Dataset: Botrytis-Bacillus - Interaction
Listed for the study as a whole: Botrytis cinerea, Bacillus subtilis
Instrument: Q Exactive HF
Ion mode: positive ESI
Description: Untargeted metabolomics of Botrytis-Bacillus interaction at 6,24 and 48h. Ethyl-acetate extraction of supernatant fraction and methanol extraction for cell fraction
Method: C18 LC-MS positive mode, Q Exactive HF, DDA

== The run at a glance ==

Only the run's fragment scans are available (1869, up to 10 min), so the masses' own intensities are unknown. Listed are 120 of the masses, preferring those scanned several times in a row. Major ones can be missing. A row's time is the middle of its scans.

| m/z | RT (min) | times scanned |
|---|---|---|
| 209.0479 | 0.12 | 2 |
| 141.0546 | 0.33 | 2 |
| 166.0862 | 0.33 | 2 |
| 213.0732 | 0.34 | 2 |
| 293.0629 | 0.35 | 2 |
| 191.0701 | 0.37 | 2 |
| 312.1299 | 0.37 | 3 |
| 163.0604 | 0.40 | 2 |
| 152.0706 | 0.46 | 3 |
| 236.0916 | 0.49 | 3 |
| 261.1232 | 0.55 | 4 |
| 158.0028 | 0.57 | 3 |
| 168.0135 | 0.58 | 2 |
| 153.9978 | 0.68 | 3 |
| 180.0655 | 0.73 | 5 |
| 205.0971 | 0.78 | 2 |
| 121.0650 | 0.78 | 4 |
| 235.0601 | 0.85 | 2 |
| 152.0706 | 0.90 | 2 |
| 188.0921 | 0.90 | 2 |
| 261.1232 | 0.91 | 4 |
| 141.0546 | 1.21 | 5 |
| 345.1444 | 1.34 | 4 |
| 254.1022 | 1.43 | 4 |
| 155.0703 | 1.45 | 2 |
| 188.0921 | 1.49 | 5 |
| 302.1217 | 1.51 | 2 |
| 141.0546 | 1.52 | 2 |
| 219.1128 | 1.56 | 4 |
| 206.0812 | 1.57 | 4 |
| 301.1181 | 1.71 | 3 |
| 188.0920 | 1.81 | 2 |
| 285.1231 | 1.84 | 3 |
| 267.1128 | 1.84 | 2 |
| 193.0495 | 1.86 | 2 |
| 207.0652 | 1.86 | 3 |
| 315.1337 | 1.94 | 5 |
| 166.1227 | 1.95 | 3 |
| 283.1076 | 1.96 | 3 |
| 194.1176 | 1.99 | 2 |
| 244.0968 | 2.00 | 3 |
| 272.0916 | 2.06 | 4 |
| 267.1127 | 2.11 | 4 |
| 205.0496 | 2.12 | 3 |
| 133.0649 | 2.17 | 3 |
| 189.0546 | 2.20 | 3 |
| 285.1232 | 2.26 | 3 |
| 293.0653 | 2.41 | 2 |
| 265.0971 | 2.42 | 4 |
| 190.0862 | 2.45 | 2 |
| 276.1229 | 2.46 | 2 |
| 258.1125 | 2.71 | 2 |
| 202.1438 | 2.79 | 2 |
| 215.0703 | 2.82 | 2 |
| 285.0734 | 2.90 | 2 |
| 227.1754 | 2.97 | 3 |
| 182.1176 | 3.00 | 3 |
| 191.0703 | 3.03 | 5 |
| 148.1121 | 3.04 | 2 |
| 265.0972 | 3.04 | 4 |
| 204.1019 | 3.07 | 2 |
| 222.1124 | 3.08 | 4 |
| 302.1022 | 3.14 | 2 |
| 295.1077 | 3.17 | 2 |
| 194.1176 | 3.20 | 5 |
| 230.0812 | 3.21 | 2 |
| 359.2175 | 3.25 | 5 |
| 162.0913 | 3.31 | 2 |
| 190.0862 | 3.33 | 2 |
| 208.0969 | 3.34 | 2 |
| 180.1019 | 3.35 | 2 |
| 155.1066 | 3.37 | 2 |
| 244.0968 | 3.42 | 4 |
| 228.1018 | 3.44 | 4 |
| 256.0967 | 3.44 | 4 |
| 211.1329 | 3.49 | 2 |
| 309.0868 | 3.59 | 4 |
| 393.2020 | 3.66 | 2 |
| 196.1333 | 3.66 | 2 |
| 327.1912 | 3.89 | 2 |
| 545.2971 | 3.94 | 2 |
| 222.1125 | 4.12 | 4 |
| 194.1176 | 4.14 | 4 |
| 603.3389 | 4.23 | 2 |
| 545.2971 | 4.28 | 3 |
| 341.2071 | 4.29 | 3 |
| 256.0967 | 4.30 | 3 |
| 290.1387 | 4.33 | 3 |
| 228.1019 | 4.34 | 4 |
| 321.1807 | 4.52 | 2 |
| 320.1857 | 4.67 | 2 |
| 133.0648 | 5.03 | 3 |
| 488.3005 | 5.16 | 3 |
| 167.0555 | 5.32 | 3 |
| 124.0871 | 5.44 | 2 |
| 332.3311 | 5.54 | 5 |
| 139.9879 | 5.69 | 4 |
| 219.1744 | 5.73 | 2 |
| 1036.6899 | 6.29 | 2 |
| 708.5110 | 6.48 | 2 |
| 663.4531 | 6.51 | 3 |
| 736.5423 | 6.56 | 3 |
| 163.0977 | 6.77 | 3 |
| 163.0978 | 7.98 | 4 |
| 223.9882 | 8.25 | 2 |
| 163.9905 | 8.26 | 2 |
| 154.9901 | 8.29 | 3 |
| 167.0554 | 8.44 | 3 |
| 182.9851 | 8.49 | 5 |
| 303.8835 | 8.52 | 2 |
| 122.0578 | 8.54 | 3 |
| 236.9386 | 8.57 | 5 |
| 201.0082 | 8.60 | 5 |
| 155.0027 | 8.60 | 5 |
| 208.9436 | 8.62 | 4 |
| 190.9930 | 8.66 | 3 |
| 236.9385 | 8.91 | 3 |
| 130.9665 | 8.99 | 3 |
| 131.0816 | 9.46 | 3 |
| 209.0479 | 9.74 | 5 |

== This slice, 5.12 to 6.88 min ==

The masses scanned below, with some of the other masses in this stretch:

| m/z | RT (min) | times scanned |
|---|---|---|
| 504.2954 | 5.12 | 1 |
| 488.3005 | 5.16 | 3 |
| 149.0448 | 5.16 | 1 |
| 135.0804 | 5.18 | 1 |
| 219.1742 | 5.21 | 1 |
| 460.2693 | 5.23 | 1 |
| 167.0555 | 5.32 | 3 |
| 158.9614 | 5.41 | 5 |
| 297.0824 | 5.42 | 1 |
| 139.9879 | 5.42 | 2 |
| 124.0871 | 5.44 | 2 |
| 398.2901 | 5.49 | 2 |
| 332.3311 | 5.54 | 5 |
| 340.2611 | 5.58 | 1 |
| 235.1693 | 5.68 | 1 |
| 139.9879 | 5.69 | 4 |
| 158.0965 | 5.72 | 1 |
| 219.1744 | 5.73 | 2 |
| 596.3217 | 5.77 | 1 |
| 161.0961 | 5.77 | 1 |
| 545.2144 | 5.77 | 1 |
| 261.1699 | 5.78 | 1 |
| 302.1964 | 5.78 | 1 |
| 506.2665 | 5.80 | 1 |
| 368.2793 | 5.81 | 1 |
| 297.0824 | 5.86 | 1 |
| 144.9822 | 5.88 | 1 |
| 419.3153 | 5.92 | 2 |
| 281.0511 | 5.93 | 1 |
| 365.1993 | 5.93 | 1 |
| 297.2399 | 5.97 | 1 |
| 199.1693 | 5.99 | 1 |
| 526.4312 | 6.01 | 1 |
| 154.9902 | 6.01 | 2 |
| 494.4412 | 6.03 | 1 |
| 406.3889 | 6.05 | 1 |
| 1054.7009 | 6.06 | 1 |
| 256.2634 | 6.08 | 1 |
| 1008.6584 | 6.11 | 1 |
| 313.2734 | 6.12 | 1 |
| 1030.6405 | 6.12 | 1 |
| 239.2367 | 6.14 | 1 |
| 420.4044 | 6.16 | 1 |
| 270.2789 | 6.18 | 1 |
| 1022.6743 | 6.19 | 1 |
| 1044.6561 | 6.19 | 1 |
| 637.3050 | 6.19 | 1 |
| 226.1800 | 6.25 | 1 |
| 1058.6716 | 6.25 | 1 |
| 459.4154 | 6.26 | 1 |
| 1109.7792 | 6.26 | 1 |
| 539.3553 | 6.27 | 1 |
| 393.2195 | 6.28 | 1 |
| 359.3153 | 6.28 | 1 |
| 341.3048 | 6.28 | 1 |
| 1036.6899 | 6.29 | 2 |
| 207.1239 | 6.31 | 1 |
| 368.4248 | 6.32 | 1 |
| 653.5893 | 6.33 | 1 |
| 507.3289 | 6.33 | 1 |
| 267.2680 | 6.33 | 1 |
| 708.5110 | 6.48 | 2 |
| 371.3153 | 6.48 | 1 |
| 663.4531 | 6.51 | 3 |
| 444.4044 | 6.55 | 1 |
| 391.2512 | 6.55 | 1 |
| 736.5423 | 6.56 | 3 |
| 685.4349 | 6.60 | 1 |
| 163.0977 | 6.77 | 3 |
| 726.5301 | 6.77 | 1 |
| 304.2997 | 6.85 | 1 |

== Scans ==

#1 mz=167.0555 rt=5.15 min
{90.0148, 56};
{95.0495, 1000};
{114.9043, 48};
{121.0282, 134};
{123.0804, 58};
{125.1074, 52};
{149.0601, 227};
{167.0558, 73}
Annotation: Tentative composition C5H11O6+. Possibly formed in the source. Some main peaks are unassigned, so the spectrum may be mixed.

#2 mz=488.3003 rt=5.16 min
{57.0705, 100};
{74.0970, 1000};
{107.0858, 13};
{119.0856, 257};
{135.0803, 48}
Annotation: Tentative formulas, best first: C28H42NO6+, score 0.80. If C28H42NO6+: peaks explained: 135.0803 C9H11O+, 119.0856 C9H11+, 74.0970 C4H12N+, 57.0705 C4H9+. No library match.

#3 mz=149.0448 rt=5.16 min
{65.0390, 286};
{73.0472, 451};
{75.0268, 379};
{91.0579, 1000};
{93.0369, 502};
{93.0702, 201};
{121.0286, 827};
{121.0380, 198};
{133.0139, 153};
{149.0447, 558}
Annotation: No confident formula. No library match.

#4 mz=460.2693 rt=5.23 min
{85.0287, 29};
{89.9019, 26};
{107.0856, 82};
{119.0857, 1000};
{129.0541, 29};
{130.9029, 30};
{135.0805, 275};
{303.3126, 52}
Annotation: Ion formula C26H38NO6+; adduct and structure open. A better scan would help confirm this. Confidence 0.97.
Peaks:
107.0856 C8H11+
119.0857 C9H11+
135.0805 C9H11O+

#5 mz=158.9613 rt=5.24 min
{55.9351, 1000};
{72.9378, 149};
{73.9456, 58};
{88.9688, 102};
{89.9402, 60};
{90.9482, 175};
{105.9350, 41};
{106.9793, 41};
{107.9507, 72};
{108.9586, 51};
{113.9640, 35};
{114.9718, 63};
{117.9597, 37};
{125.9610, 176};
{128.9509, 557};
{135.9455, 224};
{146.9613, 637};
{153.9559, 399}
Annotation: Reads as salt cluster ion. Confidence 0.80.

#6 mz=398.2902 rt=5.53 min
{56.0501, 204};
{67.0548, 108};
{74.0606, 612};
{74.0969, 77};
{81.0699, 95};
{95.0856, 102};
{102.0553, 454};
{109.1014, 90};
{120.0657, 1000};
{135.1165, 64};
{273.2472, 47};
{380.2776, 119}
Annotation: Ion C22H40NO5+, likely [M+H]+ of C22H39NO5; structure open. Confidence 0.81. Likely class: Carboxylic acids and derivatives.
Peaks:
56.0501 C3H6N+
67.0548 C5H7+
74.0606 C3H8NO+
74.0969 C4H12N+
81.0699 C6H9+
95.0856 C7H11+
102.0553 C4H8NO2+
109.1014 C8H13+
120.0657 C4H10NO3+
135.1165 C10H15+

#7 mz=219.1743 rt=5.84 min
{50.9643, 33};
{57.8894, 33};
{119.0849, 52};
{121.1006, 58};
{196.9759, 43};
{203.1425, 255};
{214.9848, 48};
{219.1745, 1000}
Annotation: Ion C15H23O+, likely [M+H]+ of C15H22O; structure open. Confidence 0.71.
Peaks:
119.0849 C9H11+
121.1006 C9H13+ loss of C6H10O
203.1425 C14H19O+ loss of CH4
219.1745 precursor

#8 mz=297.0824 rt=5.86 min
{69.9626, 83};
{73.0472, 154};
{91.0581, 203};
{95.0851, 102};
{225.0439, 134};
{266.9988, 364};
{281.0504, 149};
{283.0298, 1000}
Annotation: Probably not a sample metabolite as such: iron adduct ion, FeC10H25O4S+. Confidence 0.68.

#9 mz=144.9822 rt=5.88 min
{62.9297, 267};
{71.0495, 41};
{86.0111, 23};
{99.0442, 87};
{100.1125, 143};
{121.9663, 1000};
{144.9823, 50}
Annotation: Reads as inorganic or metal-containing ion. Confidence 0.80.

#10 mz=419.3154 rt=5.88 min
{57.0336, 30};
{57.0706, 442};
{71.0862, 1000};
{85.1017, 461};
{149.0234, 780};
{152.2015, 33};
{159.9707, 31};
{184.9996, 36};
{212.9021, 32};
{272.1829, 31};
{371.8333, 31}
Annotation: Ion C26H43O4+, likely [M+H]+ of C26H42O4; structure open. Confidence 0.97. Likely class: Benzene and substituted derivatives.
Peaks:
57.0706 C4H9+
71.0862 C5H11+
85.1017 C6H13+
149.0234 C8H5O3+

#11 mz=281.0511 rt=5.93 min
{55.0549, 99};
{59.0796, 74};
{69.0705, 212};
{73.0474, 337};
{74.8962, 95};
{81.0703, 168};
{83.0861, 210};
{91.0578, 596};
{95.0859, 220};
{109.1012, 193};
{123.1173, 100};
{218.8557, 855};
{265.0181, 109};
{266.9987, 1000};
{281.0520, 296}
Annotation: Reads as siloxane background ion. A better scan would help confirm this. Confidence 0.93.

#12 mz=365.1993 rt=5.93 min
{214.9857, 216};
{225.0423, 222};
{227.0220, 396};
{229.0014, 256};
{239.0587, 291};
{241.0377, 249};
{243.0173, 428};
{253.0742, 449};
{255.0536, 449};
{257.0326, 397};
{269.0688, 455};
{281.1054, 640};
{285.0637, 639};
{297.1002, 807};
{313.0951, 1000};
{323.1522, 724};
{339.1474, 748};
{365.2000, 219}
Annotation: Probably not a sample metabolite as such: iron adduct ion, FeC16H37O5+. Confidence 0.78.

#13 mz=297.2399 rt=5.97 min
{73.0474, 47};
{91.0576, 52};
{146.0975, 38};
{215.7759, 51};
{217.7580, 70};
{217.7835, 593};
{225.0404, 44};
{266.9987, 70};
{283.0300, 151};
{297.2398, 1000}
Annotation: Reads as siloxane background ion. A better scan would help confirm this. Confidence 0.93.

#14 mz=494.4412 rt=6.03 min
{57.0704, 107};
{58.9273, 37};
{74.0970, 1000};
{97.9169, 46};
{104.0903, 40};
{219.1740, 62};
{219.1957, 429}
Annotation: Small ions: 74.0970 C4H12N+, 57.0704 C4H9+. No confident formula. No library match.

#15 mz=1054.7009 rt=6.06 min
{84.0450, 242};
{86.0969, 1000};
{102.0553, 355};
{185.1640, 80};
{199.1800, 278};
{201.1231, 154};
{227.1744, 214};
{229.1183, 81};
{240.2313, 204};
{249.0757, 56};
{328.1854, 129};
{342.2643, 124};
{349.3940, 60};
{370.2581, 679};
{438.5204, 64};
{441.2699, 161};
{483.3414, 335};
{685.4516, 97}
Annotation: [M+H]+ of C53H95N7O14; a weak lead is CCC(C)CCCCCCCCC(O)CC(=O)NC(CCC(=O)O)C(=O)NC(CC(C)C)C(=O)NC(CC(C)C)C(=O)NC(C(=O)NC(CC(=O)O)C(=O)NC(CC(C)C)C(=O)NC(CC(C)C)C(=O)O)C(C)C or something close to it. Confidence 0.52. Likely class: Carboxylic acids and derivatives.
Peaks:
84.0450 C4H6NO+
86.0969 C5H12N+
102.0553 C4H8NO2+
199.1800 C11H23N2O+
201.1231 C9H17N2O3+
229.1183 C10H17N2O4+
249.0757 C13H13O5+
342.2643 C19H36NO4+
370.2581 C18H34N4O4+•
441.2699 C20H41O10+
Chance of each structure for C53H95N7O14 [M+H]+:
0.19 CCC(C)CCCCCCCCC(O)CC(=O)NC(CCC(=O)O)C(=O)NC(CC(C)C)C(=O)NC(CC(C)C)C(=O)NC(C(=O)NC(CC(=O)O)C(=O)NC(CC(C)C)C(=O)NC(CC(C)C)C(=O)O)C(C)C
0.12 CC(C)CCCCCCCCCC(O)CC(=O)NC(CCC(=O)O)C(=O)NC(CC(C)C)C(=O)NC(CC(C)C)C(=O)NC(C(=O)NC(CC(=O)O)C(=O)NC(CC(C)C)C(=O)NC(CC(C)C)C(=O)O)C(C)C
0.05 Gageostatin B, CCC(C)CC(C)CCCCCC(O)CC(=O)NC(CCC(=O)O)C(=O)NC(CC(C)C)C(=O)NC(CC(C)C)C(=O)NC(C(=O)NC(CC(=O)O)C(=O)NC(CC(C)C)C(=O)NC(CC(C)C)C(=O)O)C(C)C
0.64 other

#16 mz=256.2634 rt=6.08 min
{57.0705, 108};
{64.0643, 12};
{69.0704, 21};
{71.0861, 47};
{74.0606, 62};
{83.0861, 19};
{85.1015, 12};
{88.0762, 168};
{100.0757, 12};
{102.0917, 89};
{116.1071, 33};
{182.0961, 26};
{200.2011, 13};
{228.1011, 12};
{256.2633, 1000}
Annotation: [M+H]+ of C16H33NO; probably Palmitamide, CCCCCCCCCCCCCCCC(N)=O or a near isomer. Confidence 0.87. Likely class: Fatty Acyls.
Peaks:
57.0705 C4H9+
69.0704 C5H9+
71.0861 C5H11+
74.0606 C3H8NO+
83.0861 C6H11+
85.1015 C6H13+
88.0762 C4H10NO+
100.0757 C5H10NO+
102.0917 C5H12NO+
116.1071 C6H14NO+
200.2011 C12H26NO+ loss of C4H8
256.2633 precursor

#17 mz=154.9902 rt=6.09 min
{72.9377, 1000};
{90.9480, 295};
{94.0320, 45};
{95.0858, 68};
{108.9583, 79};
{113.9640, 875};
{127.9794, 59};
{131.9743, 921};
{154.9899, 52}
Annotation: Reads as inorganic or metal-containing ion. Confidence 0.80.

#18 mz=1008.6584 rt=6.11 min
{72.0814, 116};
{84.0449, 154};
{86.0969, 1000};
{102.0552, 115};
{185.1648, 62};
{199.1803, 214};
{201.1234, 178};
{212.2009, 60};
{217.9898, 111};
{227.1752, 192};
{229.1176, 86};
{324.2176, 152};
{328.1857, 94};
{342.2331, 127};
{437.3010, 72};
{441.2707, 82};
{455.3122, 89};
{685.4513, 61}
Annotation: Ion C51H90N7O13+, likely [M+H]+ of C51H89N7O13; structure open. Confidence 0.99. Likely class: Peptidomimetics.
Peaks:
72.0814 C4H10N+
84.0449 C4H6NO+
86.0969 C5H12N+
102.0552 C4H8NO2+
185.1648 C10H21N2O+
199.1803 C11H23N2O+
201.1234 C9H17N2O3+
212.2009 C13H26NO+
227.1752 C12H23N2O2+
324.2176 C18H30NO4+
437.3010 C24H41N2O5+
455.3122 C24H43N2O6+

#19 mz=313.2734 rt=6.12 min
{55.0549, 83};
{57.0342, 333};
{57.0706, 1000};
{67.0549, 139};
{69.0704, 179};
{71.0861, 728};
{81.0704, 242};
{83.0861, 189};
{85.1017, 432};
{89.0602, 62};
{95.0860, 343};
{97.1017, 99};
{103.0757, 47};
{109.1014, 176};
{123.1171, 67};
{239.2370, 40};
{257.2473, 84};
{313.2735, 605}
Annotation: Likely the lipid MG 16:0 (C19H38O4, [M+H-H2O]+). Confidence 0.84.
Peaks:
55.0549 C4H7+
57.0342 C3H5O+
57.0706 C4H9+
67.0549 C5H7+
69.0704 C5H9+
71.0861 C5H11+
81.0704 C6H9+
83.0861 C6H11+
85.1017 C6H13+
95.0860 C7H11+
97.1017 C7H13+
103.0757 C5H11O2+
109.1014 C8H13+
123.1171 C9H15+
239.2370 C16H31O+ loss of C3H6O2
257.2473 C16H33O2+ loss of C3H4O
313.2735 precursor

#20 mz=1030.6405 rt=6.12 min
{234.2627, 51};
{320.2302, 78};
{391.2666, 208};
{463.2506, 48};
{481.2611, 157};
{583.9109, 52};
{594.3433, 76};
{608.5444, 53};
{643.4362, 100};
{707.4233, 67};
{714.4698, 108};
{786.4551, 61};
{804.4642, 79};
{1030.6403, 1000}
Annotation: Elutes with scan 18, and the two masses fit one molecule, C51H89N7O13, as [M+H]+ there and [M+Na]+ here. That would make the ion C51H89N7NaO13+.
Peaks:
320.2302 C13H30N5O4+
391.2666 C16H35N6O5+
786.4551 C42H64N3O11+
1030.6403 precursor
Chance of each structure for C51H89N7O13 [M+Na]+:
0.19 Surfactin A, CC(C)CCCCCCCC1CC(=O)NC(CCC(=O)O)C(=O)NC(CC(C)C)C(=O)NC(CC(C)C)C(=O)NC(C(C)C)C(=O)NC(CC(=O)O)C(=O)NC(CC(C)C)C(=O)NC(CC(C)C)C(=O)O1
0.09 CCC(C)C1NC(=O)C(CC(C)C)NC(=O)C(CC(=O)O)NC(=O)C(C(C)C)NC(=O)C(CC(C)C)NC(=O)C(CC(C)C)NC(=O)C(CCC(=O)O)NC(=O)CC(CCCCCCCC(C)C)OC1=O
0.09 CCC(C)CCCCCCC1CC(=O)NC(CCC(=O)O)C(=O)NC(CC(C)C)C(=O)NC(CC(C)C)C(=O)NC(C(C)C)C(=O)NC(CC(=O)O)C(=O)NC(CC(C)C)C(=O)NC(CC(C)C)C(=O)O1
0.07 CCC(C)CCCCCCC1CC(=O)NC(CCC(=O)O)C(=O)NC(CC(C)C)C(=O)NC(CC(C)C)C(=O)NC(C(C)C)C(=O)NC(CC(=O)O)C(=O)NC(CC(C)C)C(=O)NC(C(C)CC)C(=O)O1
0.04 Gageostatin C, CCC(C)CC(C)CCCC=CC(=O)NC(CCC(=O)O)C(=O)NC(CC(C)C)C(=O)NC(CC(C)C)C(=O)NC(C(=O)NC(CC(=O)O)C(=O)NC(CC(C)C)C(=O)NC(CC(C)C)C(=O)O)C(C)C
0.52 other

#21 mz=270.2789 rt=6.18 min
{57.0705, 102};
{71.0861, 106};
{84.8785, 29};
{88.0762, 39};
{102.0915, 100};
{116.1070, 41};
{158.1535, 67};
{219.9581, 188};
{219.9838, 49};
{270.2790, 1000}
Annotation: Ion C17H36NO+, likely [M+H]+ of C17H35NO; structure open. Confidence 0.88.
Peaks:
57.0705 C4H9+
71.0861 C5H11+
88.0762 C4H10NO+
102.0915 C5H12NO+
116.1070 C6H14NO+
158.1535 C9H20NO+
270.2790 precursor
Chance of each structure for C17H35NO [M+H]+:
0.22 4-tridecylmorpholine, CCCCCCCCCCCCCN1CCOCC1
0.78 other

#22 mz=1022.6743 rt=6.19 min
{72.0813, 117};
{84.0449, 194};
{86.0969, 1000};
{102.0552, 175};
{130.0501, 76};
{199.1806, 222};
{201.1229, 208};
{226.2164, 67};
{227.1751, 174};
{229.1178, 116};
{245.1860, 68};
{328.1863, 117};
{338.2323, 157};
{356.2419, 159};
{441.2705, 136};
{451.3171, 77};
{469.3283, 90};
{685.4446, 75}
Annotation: Ion C52H92N7O13+, likely [M+H]+ of C52H91N7O13; structure open. Confidence 0.99. Likely class: Peptidomimetics.
Peaks:
72.0813 C4H10N+
84.0449 C4H6NO+
86.0969 C5H12N+
102.0552 C4H8NO2+
130.0501 C5H8NO3+
199.1806 C11H23N2O+
201.1229 C9H17N2O3+
226.2164 C14H28NO+
227.1751 C12H23N2O2+
229.1178 C10H17N2O4+
245.1860 C12H25N2O3+
338.2323 C19H32NO4+
356.2419 C15H30N7O3+
451.3171 C25H43N2O5+
685.4446 C39H61N2O8+

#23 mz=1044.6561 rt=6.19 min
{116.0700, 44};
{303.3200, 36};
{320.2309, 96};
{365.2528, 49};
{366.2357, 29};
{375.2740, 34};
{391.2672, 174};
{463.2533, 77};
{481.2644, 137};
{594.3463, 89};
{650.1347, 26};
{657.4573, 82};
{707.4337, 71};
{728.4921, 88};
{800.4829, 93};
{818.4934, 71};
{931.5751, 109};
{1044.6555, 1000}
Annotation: Comes out with scan 22, and the two masses fit one molecule, C52H91N7O13, as [M+H]+ there and [M+Na]+ here. C52H91N7O13, [M+Na]+: Surfactin B or an isomer (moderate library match). CC(C)CCCCCCCCC1CC(=O)NC(CCC(=O)O)C(=O)NC(CC(C)C)C(=O)NC(CC(C)C)C(=O)NC(C(C)C)C(=O)NC(CC(=O)O)C(=O)NC(CC(C)C)C(=O)NC(CC(C)C)C(=O)O1 Chain isomers are possible. Belongs to Organic acids and derivatives / Peptidomimetics.
Peaks:
320.2309 C16H31N3NaO2+
365.2528 C17H34N4NaO3+
366.2357 C14H32N5O6+
391.2672 C16H35N6O5+
800.4829 C42H66N5O10+
818.4934 C42H68N5O11+
1044.6555 precursor

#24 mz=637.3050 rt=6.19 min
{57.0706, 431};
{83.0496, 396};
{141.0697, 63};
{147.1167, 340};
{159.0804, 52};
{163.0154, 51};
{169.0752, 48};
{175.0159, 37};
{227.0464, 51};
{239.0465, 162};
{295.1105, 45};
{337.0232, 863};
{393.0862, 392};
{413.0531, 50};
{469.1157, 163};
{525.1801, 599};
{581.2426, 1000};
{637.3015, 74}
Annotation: Tentative composition C33H51O8P2+. Confidence 0.66.
Peaks:
57.0706 C4H9+
83.0496 C5H7O+
141.0697 C11H9+
147.1167 C11H15+
159.0804 C11H11O+
163.0154 C5H8O4P+
227.0464 C10H12O4P+
239.0465 C11H12O4P+
295.1105 C15H20O4P+
337.0232 C11H15O8P2+
393.0862 C15H23O8P2+
525.1801 C25H35O8P2+
581.2426 C29H43O8P2+ loss of C4H8
637.3015 precursor
Chance of each structure for C33H50O8P2 [M+H]+:
0.49 CC(C)(C)c1ccc(OP2(=O)OCC3(CO2)COP(=O)(Oc2ccc(C(C)(C)C)cc2C(C)(C)C)OC3)c(C(C)(C)C)c1
0.51 other

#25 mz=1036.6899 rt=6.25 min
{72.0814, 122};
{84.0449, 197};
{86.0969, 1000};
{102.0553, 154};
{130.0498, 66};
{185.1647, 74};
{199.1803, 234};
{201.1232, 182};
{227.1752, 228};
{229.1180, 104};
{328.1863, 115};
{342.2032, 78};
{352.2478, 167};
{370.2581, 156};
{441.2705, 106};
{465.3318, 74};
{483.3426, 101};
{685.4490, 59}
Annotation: Ion C53H94N7O13+, likely [M+H]+ of C53H93N7O13; structure open. Confidence 1.00. Likely class: Peptidomimetics.
Peaks:
72.0814 C4H10N+
84.0449 C4H6NO+
86.0969 C5H12N+
102.0553 C4H8NO2+
130.0498 C5H8NO3+
185.1647 C10H21N2O+
199.1803 C11H23N2O+
201.1232 C9H17N2O3+
227.1752 C12H23N2O2+
229.1180 C10H17N2O4+
342.2032 C16H28N3O5+
370.2581 C18H34N4O4+•

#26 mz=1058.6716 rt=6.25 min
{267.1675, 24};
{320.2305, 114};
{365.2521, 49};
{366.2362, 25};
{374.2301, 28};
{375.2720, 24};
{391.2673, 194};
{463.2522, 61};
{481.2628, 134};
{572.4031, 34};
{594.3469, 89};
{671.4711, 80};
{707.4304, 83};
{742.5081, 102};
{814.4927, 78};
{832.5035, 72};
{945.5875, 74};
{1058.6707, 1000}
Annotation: Elutes with scan 25, and together they fit one molecule, C53H93N7O13, as [M+H]+ there and [M+Na]+ here. The ion is then C53H93N7NaO13+.
Peaks:
375.2720 C16H35N6O4+
391.2673 C16H35N6O5+
945.5875 C47H82N6NaO12+
1058.6707 precursor

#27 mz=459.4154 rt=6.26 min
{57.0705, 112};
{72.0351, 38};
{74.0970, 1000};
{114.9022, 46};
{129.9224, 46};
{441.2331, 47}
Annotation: Tentative composition C26H55N2O4+. Confidence 0.58.
Peaks:
57.0705 C4H9+
74.0970 C4H12N+

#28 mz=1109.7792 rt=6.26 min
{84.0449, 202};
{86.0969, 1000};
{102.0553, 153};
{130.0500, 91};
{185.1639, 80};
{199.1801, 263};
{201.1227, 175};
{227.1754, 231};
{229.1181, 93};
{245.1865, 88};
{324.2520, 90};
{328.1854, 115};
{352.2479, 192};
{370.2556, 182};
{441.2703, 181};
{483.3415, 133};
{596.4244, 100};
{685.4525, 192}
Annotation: Ion C57H105N8O13+, likely [M+NH4]+ of C57H101N7O13; structure open. Confidence 0.88. Likely class: Peptidomimetics.
Peaks:
84.0449 C4H6NO+
86.0969 C5H12N+
102.0553 C4H8NO2+
130.0500 C5H8NO3+
199.1801 C11H23N2O+
227.1754 C12H23N2O2+
229.1181 C10H17N2O4+
245.1865 C12H25N2O3+
324.2520 C15H30N7O+
352.2479 C20H34NO4+
483.3415 C22H43N8O4+

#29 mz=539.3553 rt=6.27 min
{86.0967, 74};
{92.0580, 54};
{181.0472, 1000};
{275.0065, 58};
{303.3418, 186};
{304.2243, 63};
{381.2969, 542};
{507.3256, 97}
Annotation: Ion formula C28H52NaO8+; adduct and structure open. Confidence 0.94.
Peaks:
181.0472 C7H10NaO4+

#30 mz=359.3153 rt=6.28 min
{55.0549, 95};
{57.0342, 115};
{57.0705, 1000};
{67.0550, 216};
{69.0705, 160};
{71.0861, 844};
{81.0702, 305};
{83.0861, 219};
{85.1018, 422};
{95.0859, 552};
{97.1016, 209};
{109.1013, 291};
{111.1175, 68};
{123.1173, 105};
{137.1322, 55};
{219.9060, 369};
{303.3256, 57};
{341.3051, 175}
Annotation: Likely the lipid MG 18:0 (C21H42O4, [M+H]+). Confidence 0.73.
Peaks:
55.0549 C4H7+
57.0342 C3H5O+
57.0705 C4H9+
67.0550 C5H7+
69.0705 C5H9+
71.0861 C5H11+
81.0702 C6H9+
83.0861 C6H11+
85.1018 C6H13+
95.0859 C7H11+
97.1016 C7H13+
109.1013 C8H13+
111.1175 C8H15+
123.1173 C9H15+
137.1322 C10H17+
341.3051 C21H41O3+ loss of H2O

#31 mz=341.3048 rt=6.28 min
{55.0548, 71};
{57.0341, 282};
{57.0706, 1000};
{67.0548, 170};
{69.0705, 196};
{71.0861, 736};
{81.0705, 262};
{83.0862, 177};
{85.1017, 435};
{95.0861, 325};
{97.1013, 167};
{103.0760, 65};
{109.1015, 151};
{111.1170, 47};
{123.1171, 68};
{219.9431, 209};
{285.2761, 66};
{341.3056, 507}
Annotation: Appears at about the same time as scan 30, and together they fit one molecule, C21H42O4, as [M+H]+ there and [M+H-H2O]+ here. Likely the lipid MG 18:0 (C21H42O4, [M+H-H2O]+). Confidence 0.81.
Peaks:
55.0548 C4H7+
57.0341 C3H5O+
57.0706 C4H9+
67.0548 C5H7+
69.0705 C5H9+
71.0861 C5H11+
81.0705 C6H9+
83.0862 C6H11+
85.1017 C6H13+
95.0861 C7H11+
97.1013 C7H13+
103.0760 C5H11O2+
109.1015 C8H13+
111.1170 C8H15+
123.1171 C9H15+
341.3056 precursor

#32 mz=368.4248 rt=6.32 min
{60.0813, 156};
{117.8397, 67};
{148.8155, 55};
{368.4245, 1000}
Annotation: Tentative composition C25H54N+. Confidence 0.88. Likely class: Organonitrogen compounds.
Peaks:
60.0813 C3H10N+
368.4245 precursor
Chance of each structure for C25H54N [M]+:
0.27 docosyl(trimethyl)azanium, CCCCCCCCCCCCCCCCCCCCCC[N+](C)(C)C
0.05 docosan-3-yl(trimethyl)azanium, CCCCCCCCCCCCCCCCCCCC(CC)[N+](C)(C)C
0.04 docosan-4-yl(trimethyl)azanium, CCCCCCCCCCCCCCCCCCC(CCC)[N+](C)(C)C
0.04 docosan-6-yl(trimethyl)azanium, CCCCCCCCCCCCCCCCC(CCCCC)[N+](C)(C)C
0.04 docosan-5-yl(trimethyl)azanium, CCCCCCCCCCCCCCCCCC(CCCC)[N+](C)(C)C
0.56 other

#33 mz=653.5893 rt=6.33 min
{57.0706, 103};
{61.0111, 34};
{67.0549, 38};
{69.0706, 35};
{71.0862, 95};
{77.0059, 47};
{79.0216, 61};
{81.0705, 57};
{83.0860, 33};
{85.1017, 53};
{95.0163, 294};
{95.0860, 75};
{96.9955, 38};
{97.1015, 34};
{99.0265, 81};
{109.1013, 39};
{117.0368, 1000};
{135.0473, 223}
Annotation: Small ions: 95.0860 C7H11+, 85.1017 C6H13+, 81.0705 C6H9+. Tentative formulas, best first: C41H81O3S+, score 0.25. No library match.

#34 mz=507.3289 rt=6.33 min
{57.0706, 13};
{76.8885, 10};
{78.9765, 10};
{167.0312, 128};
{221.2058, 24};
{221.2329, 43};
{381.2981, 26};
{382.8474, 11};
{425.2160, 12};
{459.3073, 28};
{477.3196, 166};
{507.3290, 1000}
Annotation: Ion C27H48NaO7+, likely [M+Na]+ of C27H48O7; structure open. Confidence 0.95.
Peaks:
57.0706 C4H9+
167.0312 C6H8NaO4+
381.2981 C21H42NaO4+
477.3196 C26H46NaO6+ loss of CH2O
507.3290 precursor

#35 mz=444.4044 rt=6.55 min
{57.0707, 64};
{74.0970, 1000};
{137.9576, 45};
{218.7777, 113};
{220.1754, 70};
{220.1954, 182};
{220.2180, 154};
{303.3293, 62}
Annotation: Ion formula C26H54NO4+; adduct and structure open. A better scan would help confirm this. Confidence 0.93.
Peaks:
57.0707 C4H9+
74.0970 C4H12N+
Chance of each structure for C26H53NO4 [M+H]+:
0.18 (1-hydroxy-3-octadecoxypropan-2-yl) N-butylcarbamate, CCCCCCCCCCCCCCCCCCOCC(CO)OC(=O)NCCCC
0.82 other

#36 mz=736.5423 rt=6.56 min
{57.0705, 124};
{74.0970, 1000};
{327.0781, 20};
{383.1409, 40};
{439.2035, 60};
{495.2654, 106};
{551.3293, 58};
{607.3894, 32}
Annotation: Tentative composition C51H71NNaO+. A better scan would help confirm this. Confidence 0.86.
Peaks:
57.0705 C4H9+
74.0970 C4H12N+
383.1409 C27H20NaO+
439.2035 C31H28NaO+
495.2654 C35H36NaO+
551.3293 C39H44NaO+

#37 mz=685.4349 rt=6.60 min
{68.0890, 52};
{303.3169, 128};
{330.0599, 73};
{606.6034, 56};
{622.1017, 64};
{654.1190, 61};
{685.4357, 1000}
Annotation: Ion formula C42H63NaO4P+; adduct and structure open. Another ion of the same compound would help confirm this.

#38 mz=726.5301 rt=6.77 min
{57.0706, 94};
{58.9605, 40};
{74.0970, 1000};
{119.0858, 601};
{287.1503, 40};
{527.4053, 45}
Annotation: Small ions: 119.0858 C9H11+, 74.0970 C4H12N+. No confident formula. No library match.

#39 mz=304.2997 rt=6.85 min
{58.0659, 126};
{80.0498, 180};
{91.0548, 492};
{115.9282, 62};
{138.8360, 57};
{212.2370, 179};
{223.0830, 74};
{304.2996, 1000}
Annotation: [M]+ of C21H38N; a weak lead is Benzododecinium, CCCCCCCCCCCC[N+](C)(C)Cc1ccccc1 or something close to it. Confidence 0.68.
Peaks:
58.0659 C3H8N+
80.0498 C5H6N+
91.0548 C7H7+
212.2370 C14H30N+ loss of C7H8
304.2996 precursor

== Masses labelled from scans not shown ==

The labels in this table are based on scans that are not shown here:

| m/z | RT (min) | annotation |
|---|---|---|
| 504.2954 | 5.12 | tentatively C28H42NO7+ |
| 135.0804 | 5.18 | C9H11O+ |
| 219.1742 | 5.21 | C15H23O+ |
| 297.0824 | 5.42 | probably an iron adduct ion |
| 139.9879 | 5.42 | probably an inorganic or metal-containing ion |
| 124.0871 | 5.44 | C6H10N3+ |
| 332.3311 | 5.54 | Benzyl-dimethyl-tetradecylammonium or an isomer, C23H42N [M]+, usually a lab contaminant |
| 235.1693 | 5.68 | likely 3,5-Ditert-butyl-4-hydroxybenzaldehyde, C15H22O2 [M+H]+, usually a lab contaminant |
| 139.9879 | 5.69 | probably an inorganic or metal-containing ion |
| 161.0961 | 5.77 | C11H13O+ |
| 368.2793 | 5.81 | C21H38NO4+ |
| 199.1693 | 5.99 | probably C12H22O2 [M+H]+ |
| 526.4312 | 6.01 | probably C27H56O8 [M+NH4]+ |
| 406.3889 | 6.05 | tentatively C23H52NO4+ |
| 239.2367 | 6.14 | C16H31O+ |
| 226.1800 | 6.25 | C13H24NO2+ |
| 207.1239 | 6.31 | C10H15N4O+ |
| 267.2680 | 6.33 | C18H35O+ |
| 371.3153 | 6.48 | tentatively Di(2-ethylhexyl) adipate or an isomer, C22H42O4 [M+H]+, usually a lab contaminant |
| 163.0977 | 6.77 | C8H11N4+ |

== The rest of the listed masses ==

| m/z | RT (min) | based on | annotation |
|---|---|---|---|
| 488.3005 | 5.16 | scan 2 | not assigned |
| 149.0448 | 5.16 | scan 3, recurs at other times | not assigned (perhaps background, or a peak's tail) |
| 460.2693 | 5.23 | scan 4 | probably C26H38NO6+ |
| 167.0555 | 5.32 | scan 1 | tentatively C5H11O6+ (the spectrum may be mixed) |
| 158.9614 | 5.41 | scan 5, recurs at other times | probably a salt cluster ion (perhaps background, or a peak's tail) |
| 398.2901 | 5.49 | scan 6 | probably C22H39NO5 [M+H]+ |
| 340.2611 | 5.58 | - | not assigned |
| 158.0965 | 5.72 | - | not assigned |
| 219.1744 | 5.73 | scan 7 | probably C15H22O [M+H]+ |
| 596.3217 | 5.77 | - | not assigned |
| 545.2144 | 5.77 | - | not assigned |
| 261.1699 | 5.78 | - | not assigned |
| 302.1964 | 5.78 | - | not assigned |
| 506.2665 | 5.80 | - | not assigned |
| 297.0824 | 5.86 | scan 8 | probably an iron adduct ion |
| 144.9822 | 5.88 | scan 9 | probably an inorganic or metal-containing ion |
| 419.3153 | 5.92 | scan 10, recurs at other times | probably C26H42O4 [M+H]+ (perhaps background, or a peak's tail) |
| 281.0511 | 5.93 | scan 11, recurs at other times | probably a siloxane background ion (perhaps background, or a peak's tail) |
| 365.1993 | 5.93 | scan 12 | probably an iron adduct ion |
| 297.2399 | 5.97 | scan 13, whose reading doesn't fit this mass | not assigned |
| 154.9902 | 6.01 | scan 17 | probably an inorganic or metal-containing ion |
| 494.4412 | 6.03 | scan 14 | not assigned |
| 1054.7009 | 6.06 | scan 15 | tentatively CCC(C)CCCCCCCCC(O)CC(=O)NC(CCC(=O)O)C(=O)NC(CC(C)C)C(=O)NC(CC(C)C)C(=O)NC(C(=O)NC(CC(=O)O)C(=O)NC(CC(C)C)C(=O)NC(CC(C)C)C(=O)O)C(C)C or an isomer, C53H95N7O14 [M+H]+ |
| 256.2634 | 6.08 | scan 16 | likely Palmitamide or an isomer, C16H33NO [M+H]+, usually a lab contaminant |
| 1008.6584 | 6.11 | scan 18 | probably C51H89N7O13 [M+H]+ |
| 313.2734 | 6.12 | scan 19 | likely MG 16:0, C19H38O4 [M+H-H2O]+ |
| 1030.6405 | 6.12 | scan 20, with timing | probably [M+Na]+ of the molecule that gives 1008.6584 (C51H89N7O13) |
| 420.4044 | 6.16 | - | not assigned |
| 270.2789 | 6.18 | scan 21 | probably C17H35NO [M+H]+ |
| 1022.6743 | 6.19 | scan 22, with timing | probably [M+H]+ of the molecule that gives 1044.6561 (tentatively Surfactin B or an isomer) |
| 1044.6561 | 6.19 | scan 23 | tentatively Surfactin B or an isomer, C52H91N7O13 [M+Na]+ |
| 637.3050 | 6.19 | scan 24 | tentatively C33H51O8P2+ |
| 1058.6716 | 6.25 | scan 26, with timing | probably [M+Na]+ of the molecule that gives 1036.6899 (C53H93N7O13) |
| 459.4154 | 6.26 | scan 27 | tentatively C26H55N2O4+ |
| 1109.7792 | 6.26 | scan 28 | probably C57H101N7O13 [M+NH4]+ |
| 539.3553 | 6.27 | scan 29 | C28H52NaO8+ |
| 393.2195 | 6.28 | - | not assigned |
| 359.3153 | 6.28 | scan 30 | likely MG 18:0, C21H42O4 [M+H]+ |
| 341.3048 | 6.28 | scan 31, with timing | probably [M+H-H2O]+ of the molecule that gives 359.3153 (likely MG 18:0) |
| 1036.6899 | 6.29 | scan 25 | probably C53H93N7O13 [M+H]+ |
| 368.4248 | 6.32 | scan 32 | tentatively C25H54N+ |
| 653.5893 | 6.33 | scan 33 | not assigned |
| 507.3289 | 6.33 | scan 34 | probably C27H48O7 [M+Na]+ |
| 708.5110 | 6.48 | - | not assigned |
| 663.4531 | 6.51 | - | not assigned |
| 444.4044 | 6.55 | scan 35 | probably C26H54NO4+ |
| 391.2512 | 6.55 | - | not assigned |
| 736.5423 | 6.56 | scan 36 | tentatively C51H71NNaO+ |
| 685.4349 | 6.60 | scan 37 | probably C42H63NaO4P+ |
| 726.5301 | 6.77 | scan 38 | not assigned |
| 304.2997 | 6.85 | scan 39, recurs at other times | tentatively Benzododecinium or an isomer, C21H38N [M]+, usually a lab contaminant (perhaps background, or a peak's tail) |

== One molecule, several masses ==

- At 6.11 min, 2 masses probably come from one molecule, C51H89N7O13: 1008.6584 [M+H]+ and 1030.6405 [M+Na]+.
- At 6.19 min, 2 masses probably come from one molecule, tentatively Surfactin B or an isomer (C52H91N7O13): 1044.6561 [M+Na]+ and 1022.6743 [M+H]+.
- At 6.28 min, 2 masses probably come from one molecule, likely MG 18:0 (C21H42O4): 359.3153 [M+H]+ and 341.3048 [M+H-H2O]+.
- At 6.29 min, 2 masses probably come from one molecule, C53H93N7O13: 1036.6899 [M+H]+ and 1058.6716 [M+Na]+.